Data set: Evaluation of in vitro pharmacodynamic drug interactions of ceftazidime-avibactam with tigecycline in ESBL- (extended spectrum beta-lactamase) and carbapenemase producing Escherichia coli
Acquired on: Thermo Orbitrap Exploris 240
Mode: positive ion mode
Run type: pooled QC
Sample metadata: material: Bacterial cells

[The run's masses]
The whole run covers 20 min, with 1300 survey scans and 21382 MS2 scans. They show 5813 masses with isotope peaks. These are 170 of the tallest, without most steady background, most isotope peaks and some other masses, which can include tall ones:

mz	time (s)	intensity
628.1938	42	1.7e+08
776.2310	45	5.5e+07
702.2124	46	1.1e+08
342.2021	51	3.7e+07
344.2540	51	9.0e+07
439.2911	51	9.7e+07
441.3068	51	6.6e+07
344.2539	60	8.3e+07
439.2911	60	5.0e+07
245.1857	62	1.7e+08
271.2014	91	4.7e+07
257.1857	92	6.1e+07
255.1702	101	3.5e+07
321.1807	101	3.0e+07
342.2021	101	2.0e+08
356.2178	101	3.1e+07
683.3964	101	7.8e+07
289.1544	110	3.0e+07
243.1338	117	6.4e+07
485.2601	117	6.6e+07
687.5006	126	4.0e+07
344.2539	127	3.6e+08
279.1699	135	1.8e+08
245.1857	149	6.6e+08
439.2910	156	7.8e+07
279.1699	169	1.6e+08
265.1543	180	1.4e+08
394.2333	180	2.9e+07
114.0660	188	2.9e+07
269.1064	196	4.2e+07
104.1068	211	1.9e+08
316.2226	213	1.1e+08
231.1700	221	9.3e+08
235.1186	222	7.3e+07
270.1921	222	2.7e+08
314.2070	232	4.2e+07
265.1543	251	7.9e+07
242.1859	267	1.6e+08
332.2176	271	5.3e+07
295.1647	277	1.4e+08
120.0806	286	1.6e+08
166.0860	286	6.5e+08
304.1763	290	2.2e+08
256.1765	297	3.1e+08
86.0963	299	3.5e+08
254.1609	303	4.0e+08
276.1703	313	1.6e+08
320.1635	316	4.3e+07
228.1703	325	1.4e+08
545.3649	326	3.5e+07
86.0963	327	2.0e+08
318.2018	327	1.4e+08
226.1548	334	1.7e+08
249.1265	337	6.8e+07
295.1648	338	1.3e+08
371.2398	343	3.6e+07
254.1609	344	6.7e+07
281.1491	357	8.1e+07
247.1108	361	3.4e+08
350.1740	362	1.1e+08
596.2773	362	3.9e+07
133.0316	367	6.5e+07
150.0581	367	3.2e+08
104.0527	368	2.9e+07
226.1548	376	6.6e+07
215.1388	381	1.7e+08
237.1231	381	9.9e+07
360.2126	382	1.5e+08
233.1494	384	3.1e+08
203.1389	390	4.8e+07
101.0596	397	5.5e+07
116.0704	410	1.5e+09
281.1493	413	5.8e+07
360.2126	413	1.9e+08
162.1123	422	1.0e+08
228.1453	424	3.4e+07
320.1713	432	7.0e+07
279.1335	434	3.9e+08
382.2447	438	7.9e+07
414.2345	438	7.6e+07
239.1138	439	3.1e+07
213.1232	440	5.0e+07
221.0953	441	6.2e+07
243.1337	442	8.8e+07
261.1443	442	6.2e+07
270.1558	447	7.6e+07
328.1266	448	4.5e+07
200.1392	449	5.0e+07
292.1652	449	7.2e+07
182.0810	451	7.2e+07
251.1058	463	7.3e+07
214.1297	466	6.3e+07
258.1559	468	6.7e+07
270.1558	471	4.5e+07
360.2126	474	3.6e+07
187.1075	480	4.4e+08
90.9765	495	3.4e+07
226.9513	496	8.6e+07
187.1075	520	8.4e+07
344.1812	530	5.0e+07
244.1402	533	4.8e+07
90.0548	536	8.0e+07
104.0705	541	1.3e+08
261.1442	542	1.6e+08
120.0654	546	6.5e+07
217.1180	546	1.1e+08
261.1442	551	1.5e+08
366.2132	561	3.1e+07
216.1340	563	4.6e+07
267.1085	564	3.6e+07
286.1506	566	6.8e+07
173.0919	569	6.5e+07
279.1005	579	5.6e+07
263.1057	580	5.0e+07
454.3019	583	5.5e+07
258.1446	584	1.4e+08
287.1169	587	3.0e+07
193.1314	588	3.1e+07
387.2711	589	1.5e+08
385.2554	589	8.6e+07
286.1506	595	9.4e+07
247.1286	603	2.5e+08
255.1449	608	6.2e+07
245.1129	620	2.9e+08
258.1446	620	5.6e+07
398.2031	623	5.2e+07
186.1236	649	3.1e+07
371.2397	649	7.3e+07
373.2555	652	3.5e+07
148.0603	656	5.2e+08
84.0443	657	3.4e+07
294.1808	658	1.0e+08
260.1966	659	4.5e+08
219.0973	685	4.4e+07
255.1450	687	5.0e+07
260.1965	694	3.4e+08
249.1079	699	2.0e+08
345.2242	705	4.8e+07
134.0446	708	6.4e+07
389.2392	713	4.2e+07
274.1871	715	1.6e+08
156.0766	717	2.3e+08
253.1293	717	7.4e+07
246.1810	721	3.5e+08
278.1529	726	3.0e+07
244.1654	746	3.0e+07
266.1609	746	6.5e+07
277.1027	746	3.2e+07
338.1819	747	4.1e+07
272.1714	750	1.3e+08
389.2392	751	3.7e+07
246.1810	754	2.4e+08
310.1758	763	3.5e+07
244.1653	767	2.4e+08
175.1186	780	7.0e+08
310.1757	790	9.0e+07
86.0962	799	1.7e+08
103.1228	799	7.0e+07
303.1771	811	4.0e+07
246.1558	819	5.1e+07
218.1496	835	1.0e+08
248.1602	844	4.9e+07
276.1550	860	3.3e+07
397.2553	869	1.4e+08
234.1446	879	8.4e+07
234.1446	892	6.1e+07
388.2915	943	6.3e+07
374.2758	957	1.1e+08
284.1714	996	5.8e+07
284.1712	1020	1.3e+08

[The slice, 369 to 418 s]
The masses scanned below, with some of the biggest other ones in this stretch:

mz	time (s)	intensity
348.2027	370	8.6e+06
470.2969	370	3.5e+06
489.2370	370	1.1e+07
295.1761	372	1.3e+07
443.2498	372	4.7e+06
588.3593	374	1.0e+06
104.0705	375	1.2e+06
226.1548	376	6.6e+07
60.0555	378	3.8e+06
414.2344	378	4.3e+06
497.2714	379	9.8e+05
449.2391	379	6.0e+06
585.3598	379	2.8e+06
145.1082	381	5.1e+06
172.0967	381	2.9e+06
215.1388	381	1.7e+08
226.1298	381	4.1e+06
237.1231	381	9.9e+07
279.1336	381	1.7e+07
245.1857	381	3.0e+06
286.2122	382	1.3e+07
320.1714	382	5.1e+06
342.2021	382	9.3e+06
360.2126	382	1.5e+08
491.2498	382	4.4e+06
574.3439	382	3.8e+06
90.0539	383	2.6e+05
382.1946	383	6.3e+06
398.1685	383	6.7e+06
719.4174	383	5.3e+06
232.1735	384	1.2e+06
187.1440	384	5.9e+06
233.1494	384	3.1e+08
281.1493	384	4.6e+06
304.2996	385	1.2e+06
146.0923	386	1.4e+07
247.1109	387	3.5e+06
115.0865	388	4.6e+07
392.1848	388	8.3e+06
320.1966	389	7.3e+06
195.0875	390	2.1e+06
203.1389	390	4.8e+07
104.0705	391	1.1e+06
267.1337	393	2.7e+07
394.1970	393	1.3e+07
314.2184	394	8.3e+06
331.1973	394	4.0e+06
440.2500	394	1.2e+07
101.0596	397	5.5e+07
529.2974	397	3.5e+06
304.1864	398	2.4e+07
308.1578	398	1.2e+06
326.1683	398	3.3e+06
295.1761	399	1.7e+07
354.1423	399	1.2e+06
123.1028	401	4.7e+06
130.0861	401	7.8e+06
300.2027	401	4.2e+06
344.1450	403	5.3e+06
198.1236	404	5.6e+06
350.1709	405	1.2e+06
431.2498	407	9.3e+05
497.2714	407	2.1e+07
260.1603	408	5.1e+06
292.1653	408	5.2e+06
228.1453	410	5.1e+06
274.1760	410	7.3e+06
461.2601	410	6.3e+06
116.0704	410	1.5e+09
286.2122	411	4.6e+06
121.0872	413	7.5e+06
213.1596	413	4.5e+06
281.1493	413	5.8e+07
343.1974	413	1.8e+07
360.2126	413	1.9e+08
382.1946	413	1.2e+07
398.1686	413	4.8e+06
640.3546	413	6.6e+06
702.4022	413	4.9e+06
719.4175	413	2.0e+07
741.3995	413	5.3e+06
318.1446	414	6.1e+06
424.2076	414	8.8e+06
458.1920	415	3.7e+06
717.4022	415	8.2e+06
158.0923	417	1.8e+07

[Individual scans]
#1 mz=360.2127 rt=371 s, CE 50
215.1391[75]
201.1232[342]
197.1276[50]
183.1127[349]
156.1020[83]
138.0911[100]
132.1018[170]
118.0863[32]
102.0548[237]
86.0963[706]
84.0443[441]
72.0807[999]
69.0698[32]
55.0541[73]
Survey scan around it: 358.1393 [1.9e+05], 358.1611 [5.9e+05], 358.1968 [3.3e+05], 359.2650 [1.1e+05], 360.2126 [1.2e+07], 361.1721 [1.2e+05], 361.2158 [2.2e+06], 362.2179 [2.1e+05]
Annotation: Tentatively Glu-Val-Leu, CC(C)CC(NC(=O)C(NC(=O)C(N)CCC(=O)O)C(C)C)C(=O)O or a related isomer (C16H29N3O6, [M+H]+). Confidence 0.52.
Fragment ions: m/z 55.0541 C4H7+; m/z 72.0807 C4H10N+; m/z 84.0443 C4H6NO+; m/z 86.0963 C5H12N+; m/z 102.0548 C4H8NO2+; m/z 132.1018 C6H14NO2+; m/z 138.0911 C8H12NO+; m/z 156.1020 C8H14NO2+; m/z 183.1127 C9H15N2O2+ (C7H15NO4 lost); m/z 197.1276 C10H17N2O2+ (C6H13NO4 lost); m/z 201.1232 C9H17N2O3+ (C7H13NO3 lost); m/z 215.1391 C10H19N2O3+ (C6H11NO3 lost)

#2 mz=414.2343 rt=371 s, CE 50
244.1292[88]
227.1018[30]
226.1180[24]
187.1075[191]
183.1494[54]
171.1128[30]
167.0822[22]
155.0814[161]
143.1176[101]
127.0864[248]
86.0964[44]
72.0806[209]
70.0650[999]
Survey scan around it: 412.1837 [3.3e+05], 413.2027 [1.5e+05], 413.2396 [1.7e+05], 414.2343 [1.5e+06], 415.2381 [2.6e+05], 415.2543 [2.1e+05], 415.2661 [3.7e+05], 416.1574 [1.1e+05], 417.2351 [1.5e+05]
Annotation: Tentatively CC(N)C(=O)NC(C(=O)NCC(=O)N1CCCC1C(=O)NC(C)C(=O)O)C(C)C or a related isomer (C18H31N5O6, [M+H]+). Confidence 0.51.
Fragment ions: m/z 70.0650 C4H8N+; m/z 72.0806 C4H10N+; m/z 86.0964 C5H12N+; m/z 127.0864 C6H11N2O+; m/z 143.1176 C7H15N2O+; m/z 155.0814 C7H11N2O2+; m/z 183.1494 C10H19N2O+; m/z 187.1075 C8H15N2O3+; m/z 244.1292 C10H18N3O4+ (C8H14N2O2 lost)
Possible structures for C18H31N5O6 [M+H]+ (probability): CC(N)C(=O)NC(C(=O)NCC(=O)N1CCCC1C(=O)NC(C)C(=O)O)C(C)C: 0.39; CC(NC(=O)C1CCCN1C(=O)CNC(=O)C(C)NC(=O)C(N)C(C)C)C(=O)O (in silico): 0.03; none of these: 0.58

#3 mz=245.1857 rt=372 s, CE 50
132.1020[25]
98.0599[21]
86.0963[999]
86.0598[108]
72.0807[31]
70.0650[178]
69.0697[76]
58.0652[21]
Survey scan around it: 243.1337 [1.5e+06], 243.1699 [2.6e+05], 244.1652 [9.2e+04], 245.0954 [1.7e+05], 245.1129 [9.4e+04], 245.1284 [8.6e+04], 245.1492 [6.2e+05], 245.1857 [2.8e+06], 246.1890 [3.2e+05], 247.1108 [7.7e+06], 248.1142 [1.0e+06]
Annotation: Tentatively H-Leu-Ile-OH, CCC(C)C(NC(=O)C(N)CC(C)C)C(=O)O or a related isomer (C12H24N2O3, [M+H]+). Confidence 0.57.
Fragment ions: m/z 69.0697 C5H9+ (C7H16N2O3 lost); m/z 70.0650 C4H8N+ (C8H17NO3 lost); m/z 86.0598 C4H8NO+ (C8H17NO2 lost); m/z 86.0963 C5H12N+ (C7H13NO3 lost)

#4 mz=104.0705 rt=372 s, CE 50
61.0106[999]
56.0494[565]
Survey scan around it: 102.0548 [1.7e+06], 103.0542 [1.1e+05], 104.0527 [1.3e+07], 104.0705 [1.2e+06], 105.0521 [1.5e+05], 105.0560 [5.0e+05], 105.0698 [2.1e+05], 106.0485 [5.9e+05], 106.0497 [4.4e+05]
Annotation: Likely formula C4H9NO2 ([M+H]+, ion C4H10NO2+). Some main peaks are unassigned, so the spectrum may be mixed. The spectrum may be mixed.

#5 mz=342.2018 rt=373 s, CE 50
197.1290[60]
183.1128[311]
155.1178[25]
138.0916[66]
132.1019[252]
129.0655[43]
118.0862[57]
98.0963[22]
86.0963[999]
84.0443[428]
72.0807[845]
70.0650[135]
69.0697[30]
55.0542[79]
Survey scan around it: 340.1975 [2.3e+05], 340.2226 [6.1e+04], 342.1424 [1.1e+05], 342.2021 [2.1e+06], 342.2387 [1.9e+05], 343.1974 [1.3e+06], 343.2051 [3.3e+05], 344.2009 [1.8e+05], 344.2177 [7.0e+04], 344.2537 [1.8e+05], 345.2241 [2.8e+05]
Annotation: Elutes with scan 1, and together they fit one molecule, C16H29N3O6, as [M+H]+ there and [M+H-H2O]+ here. The ion is then C16H28N3O5+.
Fragment ions: m/z 55.0542 C4H7+; m/z 70.0650 C4H8N+; m/z 72.0807 C4H10N+; m/z 84.0443 C4H6NO+; m/z 86.0963 C5H12N+; m/z 118.0862 C5H12NO2+; m/z 129.0655 C5H9N2O2+; m/z 132.1019 C6H14NO2+; m/z 138.0916 C8H12NO+; m/z 183.1128 C9H15N2O2+ (C7H13NO3 lost); m/z 197.1290 C10H17N2O2+ (C6H11NO3 lost)
Possible structures for C16H27N3O5 [M+H]+ (probability): CC(C)CC(NC(=O)C(NC(=O)C1CCC(=O)N1)C(C)C)C(=O)O (in silico): 0.09; CCC(C)C(NC(=O)C(NC(=O)C1CCC(=O)N1)C(C)C)C(=O)O (in silico): 0.04; none of these: 0.87

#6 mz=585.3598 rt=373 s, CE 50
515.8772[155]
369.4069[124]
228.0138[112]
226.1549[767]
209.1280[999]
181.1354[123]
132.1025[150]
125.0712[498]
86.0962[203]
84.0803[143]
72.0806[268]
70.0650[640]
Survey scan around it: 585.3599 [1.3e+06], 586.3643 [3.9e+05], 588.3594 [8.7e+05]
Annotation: Formula candidates: C27H49N6O8+ 0.56. If right, neutral C27H48N6O8, [M+H]+. If C27H49N6O8+: fragments: 228.0138 C8H6NO7+, 226.1549 C11H20N3O2+, 209.1280 C11H17N2O2+, 132.1025 C6H14NO2+, 125.0712 C6H9N2O+, 86.0962 C5H12N+, 84.0803 C5H10N+, 72.0806 C4H10N+, 70.0650 C4H8N+.

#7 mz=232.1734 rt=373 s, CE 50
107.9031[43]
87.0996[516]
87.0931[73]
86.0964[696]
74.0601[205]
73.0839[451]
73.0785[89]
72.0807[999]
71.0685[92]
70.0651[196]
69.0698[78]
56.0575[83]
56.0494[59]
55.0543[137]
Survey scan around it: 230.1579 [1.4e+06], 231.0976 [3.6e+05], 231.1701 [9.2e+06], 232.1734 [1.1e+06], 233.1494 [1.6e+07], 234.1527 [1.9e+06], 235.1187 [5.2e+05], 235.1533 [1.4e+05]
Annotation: Tentatively ValylIsoleucine, CCC(C)C(NC(=O)C(N)C(C)C)C(=O)O or a related isomer (C11H22N2O3, [M+H]+). Confidence 0.51. Class: Carboxylic acids and derivatives. The selected precursor is its M+1 isotope peak.

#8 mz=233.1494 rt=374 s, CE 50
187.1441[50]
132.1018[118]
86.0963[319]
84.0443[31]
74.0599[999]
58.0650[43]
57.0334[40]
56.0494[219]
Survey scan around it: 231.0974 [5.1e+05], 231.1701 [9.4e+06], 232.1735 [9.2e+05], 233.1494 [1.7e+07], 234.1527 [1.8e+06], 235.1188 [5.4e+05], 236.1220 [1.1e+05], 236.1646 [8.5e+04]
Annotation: Likely formula C10H20N2O4 ([M+H]+, ion C10H21N2O4+). Confidence 0.99.
Fragment ions: m/z 56.0494 C3H6N+ (C7H15NO4 lost); m/z 58.0650 C3H8N+ (C7H13NO4 lost); m/z 74.0599 C3H8NO+ (C7H13NO3 lost); m/z 86.0963 C5H12N+ (C5H9NO4 lost); m/z 132.1018 C6H14NO2+ (C4H7NO2 lost); m/z 187.1441 C9H19N2O2+ (CH2O2 lost)

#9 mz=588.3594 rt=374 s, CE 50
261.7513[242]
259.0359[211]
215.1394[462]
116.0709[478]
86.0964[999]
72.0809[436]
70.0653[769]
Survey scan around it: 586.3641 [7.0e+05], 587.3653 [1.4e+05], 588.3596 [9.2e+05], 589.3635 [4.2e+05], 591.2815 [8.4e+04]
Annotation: Small ions: 116.0709 C5H10NO2+, 86.0964 C5H12N+, 72.0809 C4H10N+, 70.0653 C4H8N+. Commonly read as 86.0964 (leucine or isoleucine immonium), 70.0653 (proline immonium), though other structures fit.

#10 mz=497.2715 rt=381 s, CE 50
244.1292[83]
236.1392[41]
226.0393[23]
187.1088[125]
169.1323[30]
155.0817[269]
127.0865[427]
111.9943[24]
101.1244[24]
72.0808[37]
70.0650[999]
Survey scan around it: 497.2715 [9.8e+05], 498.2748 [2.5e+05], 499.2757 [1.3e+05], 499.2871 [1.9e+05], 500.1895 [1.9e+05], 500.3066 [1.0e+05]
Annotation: Tentatively CC(NC(=O)C1CCCN1C(=O)CNC(=O)C(NC(=O)C1CCCN1C(=O)CN)C(C)C)C(=O)O or a related isomer (C22H36N6O7, [M+H]+). Confidence 0.55. Class: Polypeptides.
Fragment ions: m/z 70.0650 C4H8N+; m/z 127.0865 C6H11N2O+; m/z 155.0817 C7H11N2O2+; m/z 236.1392 C12H18N3O2+; m/z 244.1292 C10H18N3O4+

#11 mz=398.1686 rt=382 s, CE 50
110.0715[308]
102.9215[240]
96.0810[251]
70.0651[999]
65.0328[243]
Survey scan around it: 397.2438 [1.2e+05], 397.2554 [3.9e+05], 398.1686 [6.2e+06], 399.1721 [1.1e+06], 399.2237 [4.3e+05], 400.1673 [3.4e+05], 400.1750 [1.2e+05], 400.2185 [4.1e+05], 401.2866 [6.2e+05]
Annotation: Appears at about the same time as scan 1, and together they fit one molecule, C16H29N3O6, as [M+H]+ there and [M+K]+ here. Going by this scan only: Tentatively Glu-Ile-Val, CCC(C)C(NC(=O)C(N)CCC(=O)O)C(=O)NC(C(=O)O)C(C)C or a related isomer (C16H29N3O6, [M+K]+). Another ion of the same compound would help confirm this. Confidence 0.51.
Fragment ions: m/z 70.0651 C4H8N+; m/z 96.0810 C6H10N+; m/z 110.0715 C5H8N3+

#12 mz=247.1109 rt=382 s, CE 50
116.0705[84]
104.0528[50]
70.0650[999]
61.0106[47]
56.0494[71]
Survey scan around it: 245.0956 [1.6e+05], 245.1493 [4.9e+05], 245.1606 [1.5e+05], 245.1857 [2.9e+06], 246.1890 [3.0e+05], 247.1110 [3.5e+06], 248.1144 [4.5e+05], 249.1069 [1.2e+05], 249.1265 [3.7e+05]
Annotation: Likely Methionylproline, CSCCC(N)C(=O)N1CCCC1C(=O)O or a close isomer (C10H18N2O3S, [M+H]+). Confidence 0.73.
Fragment ions: m/z 56.0494 C3H6N+ (C7H13NO3S lost); m/z 61.0106 C2H5S+ (C8H14N2O3 lost); m/z 70.0650 C4H8N+ (C6H11NO3S lost); m/z 104.0528 C4H10NS+ (C6H9NO3 lost); m/z 116.0705 C5H10NO2+ (C5H9NOS lost)

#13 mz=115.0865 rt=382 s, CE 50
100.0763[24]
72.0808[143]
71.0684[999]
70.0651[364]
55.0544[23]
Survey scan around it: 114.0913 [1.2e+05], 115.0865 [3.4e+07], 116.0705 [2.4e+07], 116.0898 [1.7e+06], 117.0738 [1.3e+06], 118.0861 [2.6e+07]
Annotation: Composition C5H11N2O+; not identified further. May be an in-source fragment. Some main peaks are unassigned, so the spectrum may be mixed.

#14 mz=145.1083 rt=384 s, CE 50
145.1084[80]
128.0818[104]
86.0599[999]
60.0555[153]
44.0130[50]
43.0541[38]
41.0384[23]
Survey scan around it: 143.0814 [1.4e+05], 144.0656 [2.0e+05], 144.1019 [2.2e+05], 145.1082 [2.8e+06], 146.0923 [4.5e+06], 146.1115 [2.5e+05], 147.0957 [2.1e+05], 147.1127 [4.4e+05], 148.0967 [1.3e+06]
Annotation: Likely 4-guanidinobutanamide, NC(=O)CCCN=C(N)N (C5H12N4O, [M+H]+). Confidence 0.82.
Fragment ions: m/z 44.0130 CH2NO+ (C4H11N3 lost); m/z 86.0599 C4H8NO+ (CH5N3 lost); m/z 128.0818 C5H10N3O+ (NH3 lost); m/z 145.1084 C5H13N4O+ precursor
Possible structures for C5H12N4O [M+H]+ (probability): 4-guanidinobutanamide, NC(=O)CCCN=C(N)N: 0.82; none of these: 0.18

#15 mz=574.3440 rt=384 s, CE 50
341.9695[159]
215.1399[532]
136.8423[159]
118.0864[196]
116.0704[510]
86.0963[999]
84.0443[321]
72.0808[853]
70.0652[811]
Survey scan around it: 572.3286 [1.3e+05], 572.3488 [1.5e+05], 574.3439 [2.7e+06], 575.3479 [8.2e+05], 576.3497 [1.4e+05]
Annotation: Likely formula C26H47N5O9 ([M+H]+, ion C26H48N5O9+). A better scan would help confirm this. Confidence 0.92.
Fragment ions: m/z 70.0652 C4H8N+; m/z 72.0808 C4H10N+; m/z 84.0443 C4H6NO+; m/z 86.0963 C5H12N+; m/z 116.0704 C5H10NO2+; m/z 118.0864 C5H12NO2+

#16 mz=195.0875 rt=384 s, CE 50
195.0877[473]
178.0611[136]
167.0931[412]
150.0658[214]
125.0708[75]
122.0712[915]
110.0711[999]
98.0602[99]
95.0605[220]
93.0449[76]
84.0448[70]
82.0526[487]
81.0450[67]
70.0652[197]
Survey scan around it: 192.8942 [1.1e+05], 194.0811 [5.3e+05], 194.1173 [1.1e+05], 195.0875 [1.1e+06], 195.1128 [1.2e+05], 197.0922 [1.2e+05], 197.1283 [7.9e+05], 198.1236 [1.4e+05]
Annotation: Tentatively Cyclo(-Gly-His), O=C1CNC(=O)C(Cc2cnc[nH]2)N1 or a related isomer (C8H10N4O2, [M+H]+). Confidence 0.64.
Fragment ions: m/z 70.0652 C4H8N+ (C4H3N3O2 lost); m/z 81.0450 C4H5N2+ (C4H6N2O2 lost); m/z 84.0448 C4H6NO+ (C4H5N3O lost); m/z 93.0449 C5H5N2+ (C3H6N2O2 lost); m/z 95.0605 C5H7N2+ (C3H4N2O2 lost); m/z 98.0602 C5H8NO+ (C3H3N3O lost); m/z 110.0711 C5H8N3+ (C3H3NO2 lost); m/z 122.0712 C6H8N3+ (C2H3NO2 lost); m/z 125.0708 C6H9N2O+ (C2H2N2O lost); m/z 150.0658 C7H8N3O+ (CH3NO lost); m/z 167.0931 C7H11N4O+ (CO lost); m/z 178.0611 C8H8N3O2+ (NH3 lost); m/z 195.0877 C8H11N4O2+ precursor

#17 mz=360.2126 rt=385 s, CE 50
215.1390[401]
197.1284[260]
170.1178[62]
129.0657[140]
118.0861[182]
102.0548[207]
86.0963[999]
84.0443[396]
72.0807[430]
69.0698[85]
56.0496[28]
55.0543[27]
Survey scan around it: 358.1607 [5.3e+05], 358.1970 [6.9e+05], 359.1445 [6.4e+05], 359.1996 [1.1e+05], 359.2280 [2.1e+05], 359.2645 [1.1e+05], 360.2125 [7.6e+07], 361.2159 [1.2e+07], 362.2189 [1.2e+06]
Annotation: Tentatively Glu-Ile-Val, CCC(C)C(NC(=O)C(N)CCC(=O)O)C(=O)NC(C(=O)O)C(C)C or a related isomer (C16H29N3O6, [M+H]+). Confidence 0.51.
Fragment ions: m/z 69.0698 C5H9+; m/z 72.0807 C4H10N+; m/z 84.0443 C4H6NO+; m/z 86.0963 C5H12N+; m/z 102.0548 C4H8NO2+; m/z 118.0861 C5H12NO2+; m/z 129.0657 C5H9N2O2+; m/z 170.1178 C9H16NO2+ (C7H14N2O4 lost); m/z 197.1284 C10H17N2O2+ (C6H13NO4 lost); m/z 215.1390 C10H19N2O3+ (C6H11NO3 lost)
Possible structures for C16H29N3O6 [M+H]+ (probability): Glu-Ile-Val, CCC(C)C(NC(=O)C(N)CCC(=O)O)C(=O)NC(C(=O)O)C(C)C: 0.34; Glu-Leu-Val, CC(C)CC(NC(=O)C(N)CCC(=O)O)C(=O)NC(C(=O)O)C(C)C: 0.09; none of these: 0.57

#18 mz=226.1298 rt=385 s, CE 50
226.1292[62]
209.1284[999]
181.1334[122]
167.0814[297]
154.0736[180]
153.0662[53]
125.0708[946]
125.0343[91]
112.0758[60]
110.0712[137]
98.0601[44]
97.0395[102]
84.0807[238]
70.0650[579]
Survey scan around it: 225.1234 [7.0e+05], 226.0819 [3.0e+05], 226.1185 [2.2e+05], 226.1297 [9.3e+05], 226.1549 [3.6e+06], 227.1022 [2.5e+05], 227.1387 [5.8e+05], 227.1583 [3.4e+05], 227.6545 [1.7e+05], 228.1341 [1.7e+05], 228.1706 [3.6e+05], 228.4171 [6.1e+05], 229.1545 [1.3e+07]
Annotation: Small ions: 167.0814 C8H11N2O2+, 125.0708 C6H9N2O+, 125.0343 C5H5N2O2+, 110.0712 C5H8N3+, 97.0395 C4H5N2O+, 84.0807 C5H10N+, 70.0650 C4H8N+. Commonly read as 84.0807 (lysine or pipecolate immonium), 70.0650 (proline immonium), though other structures fit. The spectrum may be mixed.

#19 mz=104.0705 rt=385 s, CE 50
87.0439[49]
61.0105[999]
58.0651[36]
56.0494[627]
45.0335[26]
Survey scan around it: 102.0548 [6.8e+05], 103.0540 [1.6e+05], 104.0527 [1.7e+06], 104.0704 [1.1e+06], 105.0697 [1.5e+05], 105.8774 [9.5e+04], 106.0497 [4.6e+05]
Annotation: Likely formula C4H9NO2 ([M+H]+, ion C4H10NO2+). Some main peaks are unassigned, so the spectrum may be mixed. The spectrum may be mixed.

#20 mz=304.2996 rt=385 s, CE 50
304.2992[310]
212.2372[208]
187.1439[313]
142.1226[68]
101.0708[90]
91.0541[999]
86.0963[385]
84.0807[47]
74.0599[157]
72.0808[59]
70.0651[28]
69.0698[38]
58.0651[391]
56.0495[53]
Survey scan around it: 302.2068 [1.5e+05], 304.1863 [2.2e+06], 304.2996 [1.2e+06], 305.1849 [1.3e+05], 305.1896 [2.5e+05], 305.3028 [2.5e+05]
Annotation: Likely Benzododecinium, CCCCCCCCCCCC[N+](C)(C)Cc1ccccc1 or a close isomer (C21H38N, [M]+). Confidence 0.72. The spectrum may be mixed.
Fragment ions: m/z 56.0495 C3H6N+; m/z 58.0651 C3H8N+; m/z 72.0808 C4H10N+; m/z 84.0807 C5H10N+; m/z 86.0963 C5H12N+; m/z 91.0541 C7H7+; m/z 212.2372 C14H30N+ (C7H8 lost); m/z 304.2992 C21H38N+ precursor

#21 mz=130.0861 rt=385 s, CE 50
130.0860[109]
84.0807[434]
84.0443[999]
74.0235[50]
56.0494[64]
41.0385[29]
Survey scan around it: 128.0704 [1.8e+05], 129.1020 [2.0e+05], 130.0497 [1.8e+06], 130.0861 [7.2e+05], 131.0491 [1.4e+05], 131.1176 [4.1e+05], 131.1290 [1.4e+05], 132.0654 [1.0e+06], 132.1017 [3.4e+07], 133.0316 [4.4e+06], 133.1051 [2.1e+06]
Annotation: Tentatively Pipecolic acid, O=C(O)C1CCCCN1 (C6H11NO2, [M+H]+). Confidence 0.69. The spectrum may be mixed.
Fragment ions: m/z 56.0494 C3H6N+ (C3H6O2 lost); m/z 74.0235 C2H4NO2+ (C4H8 lost); m/z 84.0443 C4H6NO+ (C2H6O lost); m/z 84.0807 C5H10N+ (CH2O2 lost); m/z 130.0860 C6H12NO2+ precursor
Possible structures for C6H11NO2 [M+H]+ (probability): Pipecolic acid, O=C(O)C1CCCCN1: 0.69; none of these: 0.31

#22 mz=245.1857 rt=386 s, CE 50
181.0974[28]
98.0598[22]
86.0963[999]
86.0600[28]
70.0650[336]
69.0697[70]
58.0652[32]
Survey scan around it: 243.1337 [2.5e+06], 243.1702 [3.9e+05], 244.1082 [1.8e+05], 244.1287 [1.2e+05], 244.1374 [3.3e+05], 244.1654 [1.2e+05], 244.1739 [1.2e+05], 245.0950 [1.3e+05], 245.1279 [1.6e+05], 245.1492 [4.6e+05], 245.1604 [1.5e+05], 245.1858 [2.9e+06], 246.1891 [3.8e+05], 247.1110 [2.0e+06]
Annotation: Tentatively H-Leu-Ile-OH, CCC(C)C(NC(=O)C(N)CC(C)C)C(=O)O or a related isomer (C12H24N2O3, [M+H]+). Confidence 0.57. Class: Carboxylic acids and derivatives.
Fragment ions: m/z 69.0697 C5H9+ (C7H16N2O3 lost); m/z 70.0650 C4H8N+ (C8H17NO3 lost); m/z 86.0963 C5H12N+ (C7H13NO3 lost)

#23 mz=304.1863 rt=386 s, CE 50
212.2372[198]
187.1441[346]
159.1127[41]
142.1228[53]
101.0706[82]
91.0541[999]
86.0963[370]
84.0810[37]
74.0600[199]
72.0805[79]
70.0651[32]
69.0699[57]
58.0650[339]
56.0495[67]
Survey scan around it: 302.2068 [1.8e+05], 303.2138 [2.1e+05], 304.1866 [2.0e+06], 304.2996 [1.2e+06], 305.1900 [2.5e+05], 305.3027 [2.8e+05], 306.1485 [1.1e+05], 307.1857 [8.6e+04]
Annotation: Tentatively Thr-Ile-Ala, CCC(C)C(NC(=O)C(N)C(C)O)C(=O)NC(C)C(=O)O or a related isomer (C13H25N3O5, [M+H]+). Confidence 0.61.
Fragment ions: m/z 56.0495 C3H6N+; m/z 58.0650 C3H8N+; m/z 69.0699 C5H9+; m/z 72.0805 C4H10N+; m/z 74.0600 C3H8NO+; m/z 86.0963 C5H12N+; m/z 91.0541 C7H7+; m/z 101.0706 C4H9N2O+; m/z 142.1228 C8H16NO+ (C5H10N2O4 lost); m/z 159.1127 C7H15N2O2+ (C6H11NO3 lost); m/z 187.1441 C9H19N2O2+ (C4H7NO3 lost)

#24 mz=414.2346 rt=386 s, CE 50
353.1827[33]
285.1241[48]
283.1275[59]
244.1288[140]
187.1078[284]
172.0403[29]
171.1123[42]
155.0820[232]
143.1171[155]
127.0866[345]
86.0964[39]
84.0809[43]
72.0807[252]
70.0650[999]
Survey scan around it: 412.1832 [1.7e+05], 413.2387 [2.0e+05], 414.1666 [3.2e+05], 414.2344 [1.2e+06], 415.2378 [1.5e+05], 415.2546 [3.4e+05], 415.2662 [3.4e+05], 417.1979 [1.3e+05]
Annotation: Tentatively CC(N)C(=O)NC(C(=O)NCC(=O)N1CCCC1C(=O)NC(C)C(=O)O)C(C)C or a related isomer (C18H31N5O6, [M+H]+). Confidence 0.51.
Fragment ions: m/z 70.0650 C4H8N+; m/z 72.0807 C4H10N+; m/z 84.0809 C5H10N+; m/z 127.0866 C6H11N2O+; m/z 143.1171 C7H15N2O+; m/z 155.0820 C7H11N2O2+; m/z 171.1123 C8H15N2O2+; m/z 187.1078 C8H15N2O3+; m/z 244.1288 C10H18N3O4+ (C8H14N2O2 lost)
Possible structures for C18H31N5O6 [M+H]+ (probability): CC(N)C(=O)NC(C(=O)NCC(=O)N1CCCC1C(=O)NC(C)C(=O)O)C(C)C: 0.39; CC(NC(=O)C1CCCN1C(=O)CNC(=O)C(C)NC(=O)C(N)C(C)C)C(=O)O (in silico): 0.03; none of these: 0.58

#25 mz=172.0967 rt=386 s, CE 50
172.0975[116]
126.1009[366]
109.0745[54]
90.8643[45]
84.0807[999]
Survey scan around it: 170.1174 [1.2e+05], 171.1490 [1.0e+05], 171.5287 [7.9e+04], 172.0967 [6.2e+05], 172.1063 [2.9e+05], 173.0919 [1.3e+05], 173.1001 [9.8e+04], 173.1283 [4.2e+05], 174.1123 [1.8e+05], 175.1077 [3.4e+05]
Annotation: Ion formula probably C8H14NO3+. Confidence 0.83.
Fragment ions: m/z 84.0807 C5H10N+ (C3H4O3 lost); m/z 172.0975 C8H14NO3+ precursor

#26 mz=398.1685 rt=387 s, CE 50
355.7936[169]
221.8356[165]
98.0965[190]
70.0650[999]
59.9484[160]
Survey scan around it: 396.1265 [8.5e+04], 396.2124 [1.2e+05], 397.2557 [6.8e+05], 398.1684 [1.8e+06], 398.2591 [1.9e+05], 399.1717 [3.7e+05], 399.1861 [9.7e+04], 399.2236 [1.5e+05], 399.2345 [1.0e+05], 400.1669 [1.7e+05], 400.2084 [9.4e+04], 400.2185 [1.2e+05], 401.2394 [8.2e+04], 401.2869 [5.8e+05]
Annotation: This mass peaks at the same time as that of scan 1, and together they fit one molecule, C16H29N3O6, as [M+H]+ there and [M+K]+ here. Going by this scan only: Tentatively Glu-Ile-Val, CCC(C)C(NC(=O)C(N)CCC(=O)O)C(=O)NC(C(=O)O)C(C)C or a related isomer (C16H29N3O6, [M+K]+). Another ion of the same compound would help confirm this. Confidence 0.51.
Fragment ions: m/z 70.0650 C4H8N+; m/z 98.0965 C6H12N+

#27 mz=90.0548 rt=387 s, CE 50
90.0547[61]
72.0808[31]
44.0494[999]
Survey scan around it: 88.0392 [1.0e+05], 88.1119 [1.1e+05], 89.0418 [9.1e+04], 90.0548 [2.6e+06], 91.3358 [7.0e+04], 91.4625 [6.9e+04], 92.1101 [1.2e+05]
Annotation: Likely formula C3H7NO2 ([M+H]+, ion C3H8NO2+). Confidence 0.83.
Fragment ions: m/z 44.0494 C2H6N+ (CH2O2 lost); m/z 90.0547 C3H8NO2+ precursor
Possible structures for C3H7NO2 [M+H]+ (probability): Alanine, CC(N)C(=O)O: 0.34; Sarcosine, CNCC(=O)O: 0.03; none of these: 0.63

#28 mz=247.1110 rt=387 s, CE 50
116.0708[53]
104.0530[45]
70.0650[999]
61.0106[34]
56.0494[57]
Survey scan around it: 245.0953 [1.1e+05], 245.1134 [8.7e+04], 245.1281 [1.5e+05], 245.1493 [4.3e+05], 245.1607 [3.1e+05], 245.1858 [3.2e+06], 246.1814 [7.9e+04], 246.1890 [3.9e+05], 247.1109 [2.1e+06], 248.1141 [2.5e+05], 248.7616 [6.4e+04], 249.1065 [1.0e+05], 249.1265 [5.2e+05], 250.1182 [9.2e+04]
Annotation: Likely Methionylproline, CSCCC(N)C(=O)N1CCCC1C(=O)O or a close isomer (C10H18N2O3S, [M+H]+). Confidence 0.73.
Fragment ions: m/z 56.0494 C3H6N+ (C7H13NO3S lost); m/z 70.0650 C4H8N+ (C6H11NO3S lost); m/z 104.0530 C4H10NS+ (C6H9NO3 lost); m/z 116.0708 C5H10NO2+ (C5H9NOS lost)

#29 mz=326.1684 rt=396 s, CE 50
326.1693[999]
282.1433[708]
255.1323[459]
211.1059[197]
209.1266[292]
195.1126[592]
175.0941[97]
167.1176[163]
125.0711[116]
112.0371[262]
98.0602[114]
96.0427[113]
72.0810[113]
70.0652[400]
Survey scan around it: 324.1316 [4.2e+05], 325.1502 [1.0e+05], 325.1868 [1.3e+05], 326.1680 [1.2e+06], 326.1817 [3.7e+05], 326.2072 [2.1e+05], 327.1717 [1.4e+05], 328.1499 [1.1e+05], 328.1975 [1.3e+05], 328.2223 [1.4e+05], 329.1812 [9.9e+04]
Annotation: Elutes with scan 23, and the two masses fit one molecule, C13H25N3O5, as [M+H]+ there and [M+Na]+ here. So this ion is probably C13H25N3NaO5+.
Fragment ions: m/z 70.0652 C4H8N+; m/z 72.0810 C4H10N+; m/z 96.0427 C3H7NNaO+; m/z 98.0602 C5H8NO+; m/z 112.0371 C3H7NNaO2+; m/z 125.0711 C6H9N2O+; m/z 167.1176 C9H15N2O+ (C4H10NNaO4 lost); m/z 195.1126 C10H15N2O2+; m/z 209.1266 C9H18N2NaO2+ (C4H7NO3 lost); m/z 211.1059 C8H16N2NaO3+ (C5H9NO2 lost); m/z 326.1693 C13H25N3NaO5+ precursor
Possible structures for C13H25N3O5 [M+Na]+ (probability): Thr-Ile-Ala, CCC(C)C(NC(=O)C(N)C(C)O)C(=O)NC(C)C(=O)O: 0.06; Thr-Leu-Ala, CC(C)CC(NC(=O)C(N)C(C)O)C(=O)NC(C)C(=O)O: 0.05; none of these: 0.89

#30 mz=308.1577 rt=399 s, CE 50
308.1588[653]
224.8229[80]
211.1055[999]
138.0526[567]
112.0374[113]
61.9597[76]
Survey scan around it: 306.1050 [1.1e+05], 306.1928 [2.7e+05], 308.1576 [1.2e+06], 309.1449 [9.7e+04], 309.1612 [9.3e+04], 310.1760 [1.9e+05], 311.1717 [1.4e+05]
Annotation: Likely formula C13H23N3O4 ([M+Na]+, ion C13H23N3NaO4+). Confidence 0.93.
Fragment ions: m/z 112.0374 C3H7NNaO2+ (C10H16N2O2 lost); m/z 138.0526 C5H9NNaO2+ (C8H14N2O2 lost); m/z 211.1055 C8H16N2NaO3+ (C5H7NO lost); m/z 308.1588 C13H23N3NaO4+ precursor
Possible structures for C13H23N3O4 [M+Na]+ (probability): Val-Ala-Pro, CC(NC(=O)C(N)C(C)C)C(=O)N1CCCC1C(=O)O: 0.45; Ala-Val-Pro, CC(N)C(=O)NC(C(=O)N1CCCC1C(=O)O)C(C)C: 0.09; none of these: 0.46

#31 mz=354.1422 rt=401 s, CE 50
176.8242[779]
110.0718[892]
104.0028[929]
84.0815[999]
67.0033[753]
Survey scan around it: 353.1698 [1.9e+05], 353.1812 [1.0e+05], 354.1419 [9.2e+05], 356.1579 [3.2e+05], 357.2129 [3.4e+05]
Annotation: Likely formula C14H25N3O5 ([M+K]+, ion C14H25KN3O5+). Another ion of the same compound would help confirm this. Confidence 0.92.
Fragment ions: m/z 84.0815 C5H10N+; m/z 110.0718 C5H8N3+

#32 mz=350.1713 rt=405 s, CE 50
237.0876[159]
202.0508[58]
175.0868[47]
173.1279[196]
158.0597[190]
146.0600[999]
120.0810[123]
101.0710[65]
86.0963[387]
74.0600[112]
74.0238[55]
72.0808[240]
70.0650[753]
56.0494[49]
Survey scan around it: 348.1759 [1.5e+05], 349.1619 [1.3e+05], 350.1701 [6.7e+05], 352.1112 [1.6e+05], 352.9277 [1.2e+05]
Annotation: Ion formula probably C17H24N3O5+. Confidence 0.53.
Fragment ions: m/z 56.0494 C3H6N+; m/z 70.0650 C4H8N+; m/z 72.0808 C4H10N+; m/z 74.0238 C2H4NO2+; m/z 74.0600 C3H8NO+; m/z 86.0963 C5H12N+; m/z 101.0710 C4H9N2O+; m/z 120.0810 C8H10N+; m/z 146.0600 C9H8NO+; m/z 158.0597 C10H8NO+ (C7H16N2O4 lost); m/z 173.1279 C8H17N2O2+ (C9H7NO3 lost); m/z 175.0868 C10H11N2O+ (C7H13NO4 lost); m/z 237.0876 C11H13N2O4+ (C6H11NO lost)

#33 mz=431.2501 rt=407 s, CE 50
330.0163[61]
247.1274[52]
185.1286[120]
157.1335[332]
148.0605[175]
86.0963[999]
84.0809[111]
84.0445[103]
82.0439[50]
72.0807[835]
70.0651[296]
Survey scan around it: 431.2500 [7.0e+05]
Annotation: Likely formula C19H34N4O7 ([M+H]+, ion C19H35N4O7+). Confidence 0.98. Class: Polypeptides.
Fragment ions: m/z 70.0651 C4H8N+; m/z 72.0807 C4H10N+; m/z 84.0445 C4H6NO+; m/z 84.0809 C5H10N+; m/z 86.0963 C5H12N+; m/z 148.0605 C5H10NO4+; m/z 157.1335 C8H17N2O+; m/z 185.1286 C9H17N2O2+

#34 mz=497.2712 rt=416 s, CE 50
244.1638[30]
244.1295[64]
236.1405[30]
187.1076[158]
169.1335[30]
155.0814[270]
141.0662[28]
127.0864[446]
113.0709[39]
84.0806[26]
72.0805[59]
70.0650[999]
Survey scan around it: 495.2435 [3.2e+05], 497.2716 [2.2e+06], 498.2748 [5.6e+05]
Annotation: Tentatively CC(NC(=O)C1CCCN1C(=O)CNC(=O)C(NC(=O)C1CCCN1C(=O)CN)C(C)C)C(=O)O or a related isomer (C22H36N6O7, [M+H]+). Confidence 0.55.
Fragment ions: m/z 70.0650 C4H8N+; m/z 72.0805 C4H10N+; m/z 127.0864 C6H11N2O+; m/z 155.0814 C7H11N2O2+; m/z 187.1076 C8H15N2O3+; m/z 244.1295 C10H18N3O4+

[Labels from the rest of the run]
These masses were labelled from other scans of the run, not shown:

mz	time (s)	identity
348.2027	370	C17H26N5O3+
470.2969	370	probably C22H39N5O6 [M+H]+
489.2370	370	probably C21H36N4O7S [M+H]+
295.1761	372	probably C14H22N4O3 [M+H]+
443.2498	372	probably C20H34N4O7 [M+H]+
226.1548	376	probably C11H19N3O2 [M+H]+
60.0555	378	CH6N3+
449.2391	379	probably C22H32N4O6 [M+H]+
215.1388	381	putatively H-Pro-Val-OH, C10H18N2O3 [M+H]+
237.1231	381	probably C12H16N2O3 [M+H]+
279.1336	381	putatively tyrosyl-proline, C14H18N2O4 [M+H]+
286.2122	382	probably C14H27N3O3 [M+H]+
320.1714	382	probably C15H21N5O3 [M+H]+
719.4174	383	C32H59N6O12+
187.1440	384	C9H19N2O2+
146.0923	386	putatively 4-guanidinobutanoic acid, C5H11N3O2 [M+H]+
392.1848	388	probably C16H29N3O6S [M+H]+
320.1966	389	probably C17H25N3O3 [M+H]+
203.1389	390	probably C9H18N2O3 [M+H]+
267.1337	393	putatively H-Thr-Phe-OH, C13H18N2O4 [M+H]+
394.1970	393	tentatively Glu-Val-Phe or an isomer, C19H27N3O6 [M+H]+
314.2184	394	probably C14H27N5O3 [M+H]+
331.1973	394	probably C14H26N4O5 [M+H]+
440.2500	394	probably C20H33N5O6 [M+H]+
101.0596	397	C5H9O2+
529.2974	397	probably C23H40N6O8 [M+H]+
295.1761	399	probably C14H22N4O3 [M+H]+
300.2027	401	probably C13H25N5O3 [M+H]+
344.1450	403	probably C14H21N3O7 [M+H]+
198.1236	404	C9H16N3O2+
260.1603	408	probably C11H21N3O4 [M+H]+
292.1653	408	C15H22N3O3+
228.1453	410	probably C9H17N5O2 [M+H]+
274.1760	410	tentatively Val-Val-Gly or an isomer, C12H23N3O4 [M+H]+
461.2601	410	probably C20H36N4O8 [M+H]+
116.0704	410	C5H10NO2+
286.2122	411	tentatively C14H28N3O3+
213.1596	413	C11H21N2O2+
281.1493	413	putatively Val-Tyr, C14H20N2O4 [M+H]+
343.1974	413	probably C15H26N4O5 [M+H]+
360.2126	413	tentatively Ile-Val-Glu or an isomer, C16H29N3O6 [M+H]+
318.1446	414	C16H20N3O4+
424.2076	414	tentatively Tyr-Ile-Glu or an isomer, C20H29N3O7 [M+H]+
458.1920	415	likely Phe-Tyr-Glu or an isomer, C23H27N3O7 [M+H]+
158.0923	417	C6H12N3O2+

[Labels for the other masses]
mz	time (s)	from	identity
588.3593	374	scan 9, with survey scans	probably an isotope peak of 585.3598
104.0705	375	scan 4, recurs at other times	probably C4H9NO2 [M+H]+ (the spectrum may be mixed) (perhaps background, or a peak's tail)
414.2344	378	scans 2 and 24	tentatively CC(N)C(=O)NC(C(=O)NCC(=O)N1CCCC1C(=O)NC(C)C(=O)O)C(C)C or an isomer, C18H31N5O6 [M+H]+
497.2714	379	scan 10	tentatively CC(NC(=O)C1CCCN1C(=O)CNC(=O)C(NC(=O)C1CCCN1C(=O)CN)C(C)C)C(=O)O or an isomer, C22H36N6O7 [M+H]+
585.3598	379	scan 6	unknown
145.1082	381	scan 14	likely 4-guanidinobutanamide, C5H12N4O [M+H]+
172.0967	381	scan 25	tentatively C8H14NO3+
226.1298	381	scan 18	unknown
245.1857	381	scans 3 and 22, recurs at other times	tentatively H-Leu-Ile-OH or an isomer, C12H24N2O3 [M+H]+ (perhaps background, or a peak's tail)
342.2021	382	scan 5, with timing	probably [M+H-H2O]+ of the molecule that gives 360.2126 (tentatively Glu-Val-Leu or an isomer)
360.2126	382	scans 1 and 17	tentatively Glu-Val-Leu or an isomer, C16H29N3O6 [M+H]+
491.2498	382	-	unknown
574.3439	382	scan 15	probably C26H47N5O9 [M+H]+
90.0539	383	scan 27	probably C3H7NO2 [M+H]+
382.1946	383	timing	probably [M+Na]+ of the molecule that gives 360.2126 (tentatively Glu-Val-Leu or an isomer)
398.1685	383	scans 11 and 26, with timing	tentatively Glu-Ile-Val or an isomer, C16H29N3O6 [M+K]+, though it may just be [M+K]+ of the molecule that gives 360.2126 (tentatively Glu-Val-Leu or an isomer)
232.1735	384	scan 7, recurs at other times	perhaps an isotope peak of C11H23N2O3+ (perhaps background, or a peak's tail)
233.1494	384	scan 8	probably C10H20N2O4 [M+H]+
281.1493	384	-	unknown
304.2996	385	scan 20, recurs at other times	likely Benzododecinium or an isomer, C21H38N [M]+ (the spectrum may be mixed), usually a lab contaminant (perhaps background, or a peak's tail)
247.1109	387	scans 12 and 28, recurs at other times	likely Methionylproline or an isomer, C10H18N2O3S [M+H]+ (perhaps background, or a peak's tail)
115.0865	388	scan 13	probably C5H11N2O+ (the spectrum may be mixed)
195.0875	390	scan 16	tentatively Cyclo(-Gly-His) or an isomer, C8H10N4O2 [M+H]+
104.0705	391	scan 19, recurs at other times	probably C4H9NO2 [M+H]+ (the spectrum may be mixed) (perhaps background, or a peak's tail)
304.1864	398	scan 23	tentatively Thr-Ile-Ala or an isomer, C13H25N3O5 [M+H]+
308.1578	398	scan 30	probably C13H23N3O4 [M+Na]+
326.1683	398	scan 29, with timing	probably [M+Na]+ of the molecule that gives 304.1864 (tentatively Thr-Ile-Ala or an isomer)
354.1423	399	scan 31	probably C14H25N3O5 [M+K]+
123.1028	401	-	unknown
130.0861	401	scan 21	tentatively Pipecolic acid, C6H11NO2 [M+H]+ (the spectrum may be mixed)
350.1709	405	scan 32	tentatively C17H24N3O5+
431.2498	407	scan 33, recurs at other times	probably C19H34N4O7 [M+H]+ (perhaps background, or a peak's tail)
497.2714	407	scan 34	tentatively CC(NC(=O)C1CCCN1C(=O)CNC(=O)C(NC(=O)C1CCCN1C(=O)CN)C(C)C)C(=O)O or an isomer, C22H36N6O7 [M+H]+
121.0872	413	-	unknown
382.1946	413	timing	probably [M+Na]+ of the molecule that gives 360.2126 (tentatively Ile-Val-Glu or an isomer)
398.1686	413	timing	probably [M+K]+ of the molecule that gives 360.2126 (tentatively Ile-Val-Glu or an isomer)
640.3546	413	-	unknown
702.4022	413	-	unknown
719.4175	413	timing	probably [2M+H]+ of the molecule that gives 360.2126 (tentatively Ile-Val-Glu or an isomer)
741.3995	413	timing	probably [2M+Na]+ of the molecule that gives 360.2126 (tentatively Ile-Val-Glu or an isomer)
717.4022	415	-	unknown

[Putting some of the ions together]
- At 382 s, 3 masses probably come from one molecule, tentatively Glu-Val-Leu or an isomer (C16H29N3O6): 360.2126 [M+H]+, 382.1946 [M+Na]+ and 342.2021 [M+H-H2O]+.
- At 398 s, 2 masses probably come from one molecule, tentatively Thr-Ile-Ala or an isomer (C13H25N3O5): 304.1864 [M+H]+ and 326.1683 [M+Na]+.
- At 413 s, 5 masses probably come from one molecule, tentatively Ile-Val-Glu or an isomer (C16H29N3O6): 360.2126 [M+H]+, 382.1946 [M+Na]+, 398.1686 [M+K]+, 719.4175 [2M+H]+ and 741.3995 [2M+Na]+.